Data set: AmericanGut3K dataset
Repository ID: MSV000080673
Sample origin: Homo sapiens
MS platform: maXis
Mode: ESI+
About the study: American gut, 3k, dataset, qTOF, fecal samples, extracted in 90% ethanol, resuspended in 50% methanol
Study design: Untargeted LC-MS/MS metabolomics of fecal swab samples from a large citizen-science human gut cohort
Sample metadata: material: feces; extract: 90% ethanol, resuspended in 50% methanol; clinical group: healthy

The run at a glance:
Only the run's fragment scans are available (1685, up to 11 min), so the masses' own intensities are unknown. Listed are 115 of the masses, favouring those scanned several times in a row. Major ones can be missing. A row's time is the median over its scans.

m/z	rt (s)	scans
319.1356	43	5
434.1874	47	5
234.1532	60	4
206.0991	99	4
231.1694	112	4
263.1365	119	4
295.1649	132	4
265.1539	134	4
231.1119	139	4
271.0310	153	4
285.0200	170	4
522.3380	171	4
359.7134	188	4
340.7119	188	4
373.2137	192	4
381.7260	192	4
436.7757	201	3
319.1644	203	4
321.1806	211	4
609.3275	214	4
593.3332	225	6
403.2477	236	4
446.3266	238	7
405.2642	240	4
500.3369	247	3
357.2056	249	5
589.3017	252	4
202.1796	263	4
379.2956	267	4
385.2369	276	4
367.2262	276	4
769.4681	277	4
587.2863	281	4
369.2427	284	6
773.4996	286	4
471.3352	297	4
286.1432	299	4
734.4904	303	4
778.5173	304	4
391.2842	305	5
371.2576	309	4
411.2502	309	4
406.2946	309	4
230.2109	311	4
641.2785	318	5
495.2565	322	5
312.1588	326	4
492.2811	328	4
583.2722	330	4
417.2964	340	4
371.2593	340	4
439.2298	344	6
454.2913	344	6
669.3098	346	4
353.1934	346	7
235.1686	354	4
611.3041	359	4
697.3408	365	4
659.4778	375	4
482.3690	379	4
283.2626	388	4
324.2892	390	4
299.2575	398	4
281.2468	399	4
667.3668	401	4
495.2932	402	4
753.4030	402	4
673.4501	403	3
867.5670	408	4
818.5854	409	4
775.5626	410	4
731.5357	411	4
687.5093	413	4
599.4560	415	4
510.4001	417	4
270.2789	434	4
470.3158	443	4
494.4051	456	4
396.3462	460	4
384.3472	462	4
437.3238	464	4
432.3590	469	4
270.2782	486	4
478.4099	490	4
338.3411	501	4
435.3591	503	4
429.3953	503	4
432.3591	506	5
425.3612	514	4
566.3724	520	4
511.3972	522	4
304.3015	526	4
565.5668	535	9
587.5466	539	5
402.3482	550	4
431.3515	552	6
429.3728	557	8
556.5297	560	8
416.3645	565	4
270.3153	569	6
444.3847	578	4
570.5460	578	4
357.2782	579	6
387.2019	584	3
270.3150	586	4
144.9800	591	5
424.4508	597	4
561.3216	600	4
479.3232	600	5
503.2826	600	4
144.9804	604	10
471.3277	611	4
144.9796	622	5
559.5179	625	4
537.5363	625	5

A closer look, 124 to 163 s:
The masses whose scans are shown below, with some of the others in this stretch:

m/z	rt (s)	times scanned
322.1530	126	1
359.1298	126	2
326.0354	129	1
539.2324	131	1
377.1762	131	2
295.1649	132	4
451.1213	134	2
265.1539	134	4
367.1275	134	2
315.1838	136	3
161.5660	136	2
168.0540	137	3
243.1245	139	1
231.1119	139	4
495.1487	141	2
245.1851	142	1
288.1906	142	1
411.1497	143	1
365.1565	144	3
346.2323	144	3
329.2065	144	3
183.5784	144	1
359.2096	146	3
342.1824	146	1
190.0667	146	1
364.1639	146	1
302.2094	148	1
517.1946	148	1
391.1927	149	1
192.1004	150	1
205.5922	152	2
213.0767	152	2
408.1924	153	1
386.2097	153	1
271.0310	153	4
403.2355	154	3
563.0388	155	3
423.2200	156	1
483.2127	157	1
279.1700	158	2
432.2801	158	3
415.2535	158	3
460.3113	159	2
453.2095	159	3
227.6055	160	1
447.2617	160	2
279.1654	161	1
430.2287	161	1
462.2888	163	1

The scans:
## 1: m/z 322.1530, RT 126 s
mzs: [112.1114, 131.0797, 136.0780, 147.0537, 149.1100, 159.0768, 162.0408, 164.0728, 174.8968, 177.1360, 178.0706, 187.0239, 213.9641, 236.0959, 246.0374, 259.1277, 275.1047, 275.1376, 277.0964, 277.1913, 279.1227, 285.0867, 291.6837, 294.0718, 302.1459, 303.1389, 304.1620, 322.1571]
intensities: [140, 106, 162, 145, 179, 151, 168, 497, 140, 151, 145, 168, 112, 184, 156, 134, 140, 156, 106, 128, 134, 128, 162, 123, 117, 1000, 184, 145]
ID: Best ion formula, uncertain: C19H20N3O2+. This scan alone may not settle the call.

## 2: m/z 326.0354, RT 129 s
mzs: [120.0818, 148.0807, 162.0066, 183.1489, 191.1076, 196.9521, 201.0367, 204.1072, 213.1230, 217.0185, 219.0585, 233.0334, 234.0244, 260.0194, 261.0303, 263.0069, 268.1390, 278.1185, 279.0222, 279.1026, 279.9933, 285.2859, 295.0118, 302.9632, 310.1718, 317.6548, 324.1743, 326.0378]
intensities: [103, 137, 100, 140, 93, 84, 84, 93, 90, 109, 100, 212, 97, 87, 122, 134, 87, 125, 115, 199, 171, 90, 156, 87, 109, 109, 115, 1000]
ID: Best ion formula, uncertain: C11H12N5O3S2+. This scan alone may not settle the call.

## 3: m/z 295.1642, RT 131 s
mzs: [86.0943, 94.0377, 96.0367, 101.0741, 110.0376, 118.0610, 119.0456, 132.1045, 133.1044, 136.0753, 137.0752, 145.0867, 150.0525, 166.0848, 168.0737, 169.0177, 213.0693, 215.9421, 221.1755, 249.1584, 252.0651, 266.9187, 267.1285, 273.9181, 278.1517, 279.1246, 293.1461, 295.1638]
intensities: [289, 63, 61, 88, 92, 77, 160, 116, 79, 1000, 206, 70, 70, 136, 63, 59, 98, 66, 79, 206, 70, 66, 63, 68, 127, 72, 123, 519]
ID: Ion C15H23N2O4+, likely [M+H]+ of C15H22N2O4; structure open. (p = 0.87).
Possible structures for C15H22N2O4 [M+H]+ (probability):
H-Tyr-Leu-OH, CC(C)CC(NC(=O)C(N)Cc1ccc(O)cc1)C(=O)O 0.05
H-Tyr-Ile-OH, CCC(C)C(NC(=O)C(N)Cc1ccc(O)cc1)C(=O)O 0.04
H-Leu-Tyr-OH, CC(C)CC(N)C(=O)NC(Cc1ccc(O)cc1)C(=O)O 0.03
not listed 0.88
Peaks:
m/z 136.0753 C8H10NO+
m/z 166.0848 C9H12NO2+
m/z 249.1584 C14H21N2O2+
m/z 295.1638 precursor

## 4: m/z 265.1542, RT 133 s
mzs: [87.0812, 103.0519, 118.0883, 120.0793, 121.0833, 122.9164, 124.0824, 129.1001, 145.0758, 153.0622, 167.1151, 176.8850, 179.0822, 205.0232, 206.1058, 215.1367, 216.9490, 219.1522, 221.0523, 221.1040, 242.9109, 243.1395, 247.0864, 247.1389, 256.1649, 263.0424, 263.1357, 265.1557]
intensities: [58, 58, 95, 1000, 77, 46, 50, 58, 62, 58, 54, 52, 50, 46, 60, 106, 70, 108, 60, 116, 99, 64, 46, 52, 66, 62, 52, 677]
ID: Formula candidates: C14H21N2O3+ 0.47. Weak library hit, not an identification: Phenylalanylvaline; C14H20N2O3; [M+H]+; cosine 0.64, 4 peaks.

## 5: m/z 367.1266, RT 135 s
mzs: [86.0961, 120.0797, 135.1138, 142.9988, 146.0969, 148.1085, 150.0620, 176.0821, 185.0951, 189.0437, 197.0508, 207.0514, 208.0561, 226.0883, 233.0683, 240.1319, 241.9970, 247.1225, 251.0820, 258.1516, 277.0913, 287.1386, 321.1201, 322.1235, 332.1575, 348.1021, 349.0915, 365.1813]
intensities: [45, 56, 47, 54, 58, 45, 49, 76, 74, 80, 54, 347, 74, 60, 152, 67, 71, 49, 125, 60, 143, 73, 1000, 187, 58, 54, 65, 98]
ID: Best ion formula, uncertain: C20H19N2O5+. This scan alone may not settle the call. (p = 0.74).
Peaks:
m/z 120.0797 C8H10N+
m/z 185.0951 C13H13O+
m/z 207.0514 C10H9NO4+•
m/z 233.0683 C15H9N2O+
m/z 247.1225 C17H15N2+
m/z 277.0913 C14H15NO5+•
m/z 321.1201 C19H17N2O3+

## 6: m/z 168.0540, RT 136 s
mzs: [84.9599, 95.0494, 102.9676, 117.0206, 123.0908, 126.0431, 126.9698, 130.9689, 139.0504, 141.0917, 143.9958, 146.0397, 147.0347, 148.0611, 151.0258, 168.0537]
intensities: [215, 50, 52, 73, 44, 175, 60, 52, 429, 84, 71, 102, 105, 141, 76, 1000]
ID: Precursor loses NH3 to 151.0258, C2H2O to 126.0431. Low-mass fragments fit 95.0494 C6H7O+. No confident formula. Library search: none.

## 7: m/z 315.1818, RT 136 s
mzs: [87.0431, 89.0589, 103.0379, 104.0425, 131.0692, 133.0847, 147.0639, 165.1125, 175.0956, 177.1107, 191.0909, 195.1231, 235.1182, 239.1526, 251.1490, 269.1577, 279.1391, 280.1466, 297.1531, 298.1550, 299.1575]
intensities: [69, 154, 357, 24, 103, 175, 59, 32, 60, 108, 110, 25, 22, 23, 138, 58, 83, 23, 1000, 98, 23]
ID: Probably not a sample metabolite as such: magnesium adduct ion, MgC15H31O3S+. (p = 0.50)

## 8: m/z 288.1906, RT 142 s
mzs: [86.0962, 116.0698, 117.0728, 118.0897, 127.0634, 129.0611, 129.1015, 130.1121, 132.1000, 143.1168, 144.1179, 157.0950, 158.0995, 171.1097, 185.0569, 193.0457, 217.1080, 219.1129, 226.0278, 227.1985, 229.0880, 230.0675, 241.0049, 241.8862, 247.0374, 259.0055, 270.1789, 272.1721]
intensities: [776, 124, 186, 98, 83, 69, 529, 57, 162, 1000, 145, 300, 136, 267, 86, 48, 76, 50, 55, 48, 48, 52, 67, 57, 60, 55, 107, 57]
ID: Ion C13H26N3O4+, likely [M+H]+ of C13H25N3O4; structure open. This scan alone may not settle the call. (p = 0.90).
Peaks:
m/z 86.0962 C5H12N+
m/z 116.0698 C5H10NO2+
m/z 129.1015 C6H13N2O+
m/z 143.1168 C7H15N2O+
m/z 270.1789 C13H24N3O3+

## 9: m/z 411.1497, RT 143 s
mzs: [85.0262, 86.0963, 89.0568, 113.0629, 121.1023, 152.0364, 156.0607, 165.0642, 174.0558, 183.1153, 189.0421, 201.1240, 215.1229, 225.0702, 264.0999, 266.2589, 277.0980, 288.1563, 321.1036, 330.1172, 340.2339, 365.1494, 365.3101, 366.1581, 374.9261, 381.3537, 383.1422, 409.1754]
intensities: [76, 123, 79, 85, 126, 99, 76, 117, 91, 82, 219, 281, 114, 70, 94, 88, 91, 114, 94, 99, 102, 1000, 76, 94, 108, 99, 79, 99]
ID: Low-mass fragments fit 86.0963 C5H12N+. No confident formula. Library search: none.

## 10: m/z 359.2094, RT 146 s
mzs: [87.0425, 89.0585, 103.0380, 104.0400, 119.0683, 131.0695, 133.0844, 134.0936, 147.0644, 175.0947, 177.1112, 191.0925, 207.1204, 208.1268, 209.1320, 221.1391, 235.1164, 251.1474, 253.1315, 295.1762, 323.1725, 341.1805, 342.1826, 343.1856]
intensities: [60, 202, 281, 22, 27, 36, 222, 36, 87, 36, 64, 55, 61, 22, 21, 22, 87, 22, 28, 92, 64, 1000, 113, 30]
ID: Probably not a sample metabolite as such: magnesium adduct ion, MgC17H35O4S+. (p = 0.81)

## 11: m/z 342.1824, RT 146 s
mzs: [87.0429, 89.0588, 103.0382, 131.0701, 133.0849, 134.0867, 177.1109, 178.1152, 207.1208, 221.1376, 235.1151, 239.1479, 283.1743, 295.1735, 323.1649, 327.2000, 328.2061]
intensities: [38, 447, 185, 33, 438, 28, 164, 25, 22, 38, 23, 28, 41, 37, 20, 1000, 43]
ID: Probably not a sample metabolite as such: magnesium adduct ion, MgC18H28N3S+. (p = 0.64)

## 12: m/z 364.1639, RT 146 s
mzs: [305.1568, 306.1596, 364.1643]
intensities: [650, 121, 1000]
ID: Best ion formula, uncertain: C21H22N3O3+. This scan alone may not settle the call.

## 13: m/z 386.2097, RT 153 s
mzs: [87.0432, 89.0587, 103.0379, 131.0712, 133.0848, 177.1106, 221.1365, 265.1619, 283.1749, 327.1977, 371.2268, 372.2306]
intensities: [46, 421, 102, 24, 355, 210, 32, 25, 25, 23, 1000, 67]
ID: Probably not a sample metabolite as such: magnesium adduct ion, MgC13H34N2O9+. This scan alone may not settle the call. (p = 0.70)

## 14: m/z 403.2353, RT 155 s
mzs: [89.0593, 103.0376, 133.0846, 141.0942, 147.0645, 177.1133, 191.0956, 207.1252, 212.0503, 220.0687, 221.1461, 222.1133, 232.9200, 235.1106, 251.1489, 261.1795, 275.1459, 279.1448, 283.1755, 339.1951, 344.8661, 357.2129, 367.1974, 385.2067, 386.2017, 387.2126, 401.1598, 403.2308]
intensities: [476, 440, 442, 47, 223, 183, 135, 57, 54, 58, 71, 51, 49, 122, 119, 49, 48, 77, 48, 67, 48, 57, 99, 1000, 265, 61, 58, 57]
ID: Probably not a sample metabolite as such: magnesium adduct ion, MgC14H36N4O6Na+. (p = 0.73)

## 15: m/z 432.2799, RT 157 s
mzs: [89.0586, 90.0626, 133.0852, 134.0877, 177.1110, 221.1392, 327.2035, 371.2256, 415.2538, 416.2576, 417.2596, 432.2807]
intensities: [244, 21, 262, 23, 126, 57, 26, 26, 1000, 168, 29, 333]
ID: [M+NH4]+ of C18H38O10, probably Nonaethylene glycol, OCCOCCOCCOCCOCCOCCOCCOCCOCCO. (p = 0.87). Class: Organooxygen compounds.
Possible structures for C18H38O10 [M+NH4]+ (probability):
Nonaethylene glycol, OCCOCCOCCOCCOCCOCCOCCOCCOCCO 0.87
not listed 0.13
Peaks:
m/z 89.0586 C4H9O2+ from *CCOCCO
m/z 133.0852 C6H13O3+ from *CCOCCOCCO
m/z 177.1110 C8H17O4+ from *CCOCCOCCOCCO
m/z 415.2538 C18H39O10+
m/z 432.2807 precursor

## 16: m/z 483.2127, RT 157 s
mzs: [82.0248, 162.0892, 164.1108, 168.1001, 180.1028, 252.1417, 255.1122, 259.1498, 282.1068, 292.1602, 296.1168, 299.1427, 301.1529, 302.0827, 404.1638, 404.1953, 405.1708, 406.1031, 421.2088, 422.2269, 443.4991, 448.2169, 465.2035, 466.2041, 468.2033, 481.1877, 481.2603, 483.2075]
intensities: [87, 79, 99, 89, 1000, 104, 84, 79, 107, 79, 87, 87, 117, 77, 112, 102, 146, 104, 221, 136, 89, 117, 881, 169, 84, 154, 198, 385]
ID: Best ion formula, uncertain: C26H31N2O7+. This scan alone may not settle the call.

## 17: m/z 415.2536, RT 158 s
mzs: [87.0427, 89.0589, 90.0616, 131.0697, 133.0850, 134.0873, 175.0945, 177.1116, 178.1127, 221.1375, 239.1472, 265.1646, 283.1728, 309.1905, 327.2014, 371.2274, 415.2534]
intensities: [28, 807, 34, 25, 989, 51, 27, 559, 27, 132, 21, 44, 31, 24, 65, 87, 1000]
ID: Comes out with scan 15, and the two masses fit one molecule, C18H38O10, as [M+NH4]+ there and [M+H]+ here. [M+H]+ of Nonaethylene glycol (C18H38O10); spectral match. OCCOCCOCCOCCOCCOCCOCCOCCOCCO Stereochemistry is not determined.
Peaks:
m/z 87.0427 C4H7O2+
m/z 89.0589 C4H9O2+ from *CCOCCO
m/z 131.0697 C6H11O3+
m/z 133.0850 C6H13O3+ from *CCOCCOCCO
m/z 175.0945 C8H15O4+
m/z 177.1116 C8H17O4+ from *CCOCCOCCOCCO
m/z 221.1375 C10H21O5+ from *CCOCCOCCOCCOCCO
m/z 239.1472 C10H23O6+ from *OCCOCCOCCOCCOCCO
m/z 265.1646 C12H25O6+ from *CCOCCOCCOCCOCCOCCO
m/z 283.1728 C12H27O7+ from *OCCOCCOCCOCCOCCOCCO
m/z 309.1905 C14H29O7+ from *CCOCCOCCOCCOCCOCCOCCO
m/z 327.2014 C14H31O8+ from *OCCOCCOCCOCCOCCOCCOCCO
m/z 371.2274 C16H35O9+
m/z 415.2534 precursor

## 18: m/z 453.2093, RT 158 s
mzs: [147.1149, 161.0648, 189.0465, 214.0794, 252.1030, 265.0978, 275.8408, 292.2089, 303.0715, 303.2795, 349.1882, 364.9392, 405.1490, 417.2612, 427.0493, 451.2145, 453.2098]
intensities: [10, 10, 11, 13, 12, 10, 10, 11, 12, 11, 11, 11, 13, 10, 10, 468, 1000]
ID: Comes out with scan 15, and together they fit one molecule, C18H38O10, as [M+NH4]+ there and [M+K]+ here. That would make the ion C18H38KO10+.

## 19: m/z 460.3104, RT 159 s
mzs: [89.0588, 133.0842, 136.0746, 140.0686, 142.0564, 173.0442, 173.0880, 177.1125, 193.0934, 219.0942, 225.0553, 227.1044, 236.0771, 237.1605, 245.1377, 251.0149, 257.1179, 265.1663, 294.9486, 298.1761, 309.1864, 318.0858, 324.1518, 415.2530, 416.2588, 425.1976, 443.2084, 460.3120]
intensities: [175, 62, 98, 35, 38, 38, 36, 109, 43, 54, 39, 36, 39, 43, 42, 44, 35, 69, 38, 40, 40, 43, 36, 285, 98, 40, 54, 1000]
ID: Best ion formula, uncertain: C20H46NO10+. This scan alone may not settle the call.

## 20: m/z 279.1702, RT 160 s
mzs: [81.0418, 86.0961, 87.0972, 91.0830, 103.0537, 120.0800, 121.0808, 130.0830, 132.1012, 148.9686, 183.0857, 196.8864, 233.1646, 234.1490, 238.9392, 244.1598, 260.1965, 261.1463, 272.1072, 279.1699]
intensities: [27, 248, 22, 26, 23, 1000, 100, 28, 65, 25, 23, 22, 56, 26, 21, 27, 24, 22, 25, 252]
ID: Ion C15H23N2O3+, likely [M+H]+ of C15H22N2O3; structure open. (p = 0.90). Class: Carboxylic acids and derivatives. This scan alone may not settle the call.
Possible structures for C15H22N2O3 [M+H]+ (probability):
H-Leu-Phe-OH, CC(C)CC(N)C(=O)NC(Cc1ccccc1)C(=O)O 0.20
H-Ile-Phe, CCC(C)C(N)C(=O)NC(Cc1ccccc1)C(=O)O 0.12
not listed 0.68
Peaks:
m/z 86.0961 C5H12N+
m/z 120.0800 C8H10N+
m/z 132.1012 C6H14NO2+
m/z 233.1646 C14H21N2O+
m/z 279.1699 precursor

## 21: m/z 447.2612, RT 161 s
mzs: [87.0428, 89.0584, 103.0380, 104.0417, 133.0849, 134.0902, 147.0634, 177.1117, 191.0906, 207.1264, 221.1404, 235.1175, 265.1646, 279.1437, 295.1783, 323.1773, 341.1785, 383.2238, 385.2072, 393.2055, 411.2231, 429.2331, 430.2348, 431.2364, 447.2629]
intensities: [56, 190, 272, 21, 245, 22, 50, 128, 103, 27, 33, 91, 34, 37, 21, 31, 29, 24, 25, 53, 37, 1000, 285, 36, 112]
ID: Low-mass fragments fit 103.0380 C4H7O3+, 89.0584 C4H9O2+, 87.0428 C4H7O2+. No confident formula. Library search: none.

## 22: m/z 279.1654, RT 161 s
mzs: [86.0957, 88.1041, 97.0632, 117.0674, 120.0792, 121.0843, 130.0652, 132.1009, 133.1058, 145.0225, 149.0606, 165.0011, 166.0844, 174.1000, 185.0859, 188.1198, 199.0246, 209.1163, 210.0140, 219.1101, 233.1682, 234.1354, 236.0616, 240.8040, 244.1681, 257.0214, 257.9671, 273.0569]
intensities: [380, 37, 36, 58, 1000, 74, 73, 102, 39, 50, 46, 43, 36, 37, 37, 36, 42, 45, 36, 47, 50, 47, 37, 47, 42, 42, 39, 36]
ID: Low-mass fragments fit 130.0652 C9H8N+, 86.0957 C5H12N+. No confident formula. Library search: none.

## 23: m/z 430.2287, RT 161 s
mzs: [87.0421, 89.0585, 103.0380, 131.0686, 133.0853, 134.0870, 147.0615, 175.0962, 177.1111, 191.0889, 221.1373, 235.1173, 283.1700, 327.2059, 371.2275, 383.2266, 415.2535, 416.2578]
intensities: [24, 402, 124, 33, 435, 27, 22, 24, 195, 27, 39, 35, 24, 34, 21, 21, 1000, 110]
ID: Best ion formula, uncertain: C17H36NO11+. This spectrum alone may not be enough to confirm it. (p = 0.54).
Possible structures for C17H32O11 [M+NH4]+ (probability):
COC(=O)COCCOCCOCCOCCOCCOCCOCC(=O)O 0.25
not listed 0.75
Peaks:
m/z 89.0585 C4H9O2+
m/z 103.0380 C4H7O3+
m/z 133.0853 C6H13O3+
m/z 177.1111 C8H17O4+

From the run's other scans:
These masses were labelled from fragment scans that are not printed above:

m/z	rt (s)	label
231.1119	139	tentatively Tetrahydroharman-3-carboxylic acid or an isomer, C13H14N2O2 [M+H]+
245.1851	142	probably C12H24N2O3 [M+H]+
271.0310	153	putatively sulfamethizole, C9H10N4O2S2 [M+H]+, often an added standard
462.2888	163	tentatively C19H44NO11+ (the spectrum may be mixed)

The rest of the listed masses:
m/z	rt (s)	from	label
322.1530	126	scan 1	tentatively C19H20N3O2+
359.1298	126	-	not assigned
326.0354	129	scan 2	tentatively C11H12N5O3S2+
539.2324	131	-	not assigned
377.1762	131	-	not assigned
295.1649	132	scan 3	probably C15H22N2O4 [M+H]+
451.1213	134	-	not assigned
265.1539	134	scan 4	not assigned
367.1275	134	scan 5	tentatively C20H19N2O5+
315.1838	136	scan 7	probably a magnesium adduct ion, in a PEG-type series, so probably a contaminant
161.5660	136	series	probably an ethoxylated polymer, one of a series with steps of C2H4O
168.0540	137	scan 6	not assigned
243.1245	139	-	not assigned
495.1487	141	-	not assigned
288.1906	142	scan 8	probably C13H25N3O4 [M+H]+
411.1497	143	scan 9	not assigned
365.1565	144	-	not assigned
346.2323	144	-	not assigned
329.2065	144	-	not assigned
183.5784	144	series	probably an ethoxylated polymer, one of a series with steps of C2H4O
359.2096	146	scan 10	probably a magnesium adduct ion, in a PEG-type series, so probably a contaminant
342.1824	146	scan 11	probably a magnesium adduct ion
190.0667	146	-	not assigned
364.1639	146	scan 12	tentatively C21H22N3O3+
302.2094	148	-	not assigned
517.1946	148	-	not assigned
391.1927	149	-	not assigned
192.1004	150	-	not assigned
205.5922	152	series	probably an ethoxylated polymer, one of a series with steps of C2H4O
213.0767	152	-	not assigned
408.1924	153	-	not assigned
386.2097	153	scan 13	probably a magnesium adduct ion
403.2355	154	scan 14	probably a magnesium adduct ion, in a PEG-type series, so probably a contaminant
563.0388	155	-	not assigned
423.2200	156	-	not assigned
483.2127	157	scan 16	tentatively C26H31N2O7+
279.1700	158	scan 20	probably C15H22N2O3 [M+H]+
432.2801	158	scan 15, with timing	probably [M+NH4]+ of the molecule that gives 415.2535 (putatively Nonaethylene glycol), usually a lab contaminant
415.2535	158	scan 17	putatively Nonaethylene glycol, C18H38O10 [M+H]+, usually a lab contaminant
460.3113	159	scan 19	tentatively C20H46NO10+
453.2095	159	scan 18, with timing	probably [M+K]+ of the molecule that gives 415.2535 (putatively Nonaethylene glycol), usually a lab contaminant
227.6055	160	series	probably an ethoxylated polymer, one of a series with steps of C2H4O
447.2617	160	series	probably an ethoxylated polymer, one of a series with steps of C2H4O
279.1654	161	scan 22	not assigned
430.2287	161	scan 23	tentatively C17H36NO11+

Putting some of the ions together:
- At 158 s, 3 masses probably come from one molecule, putatively Nonaethylene glycol (C18H38O10), usually a lab contaminant: 415.2535 [M+H]+, 432.2801 [M+NH4]+ and 453.2095 [M+K]+.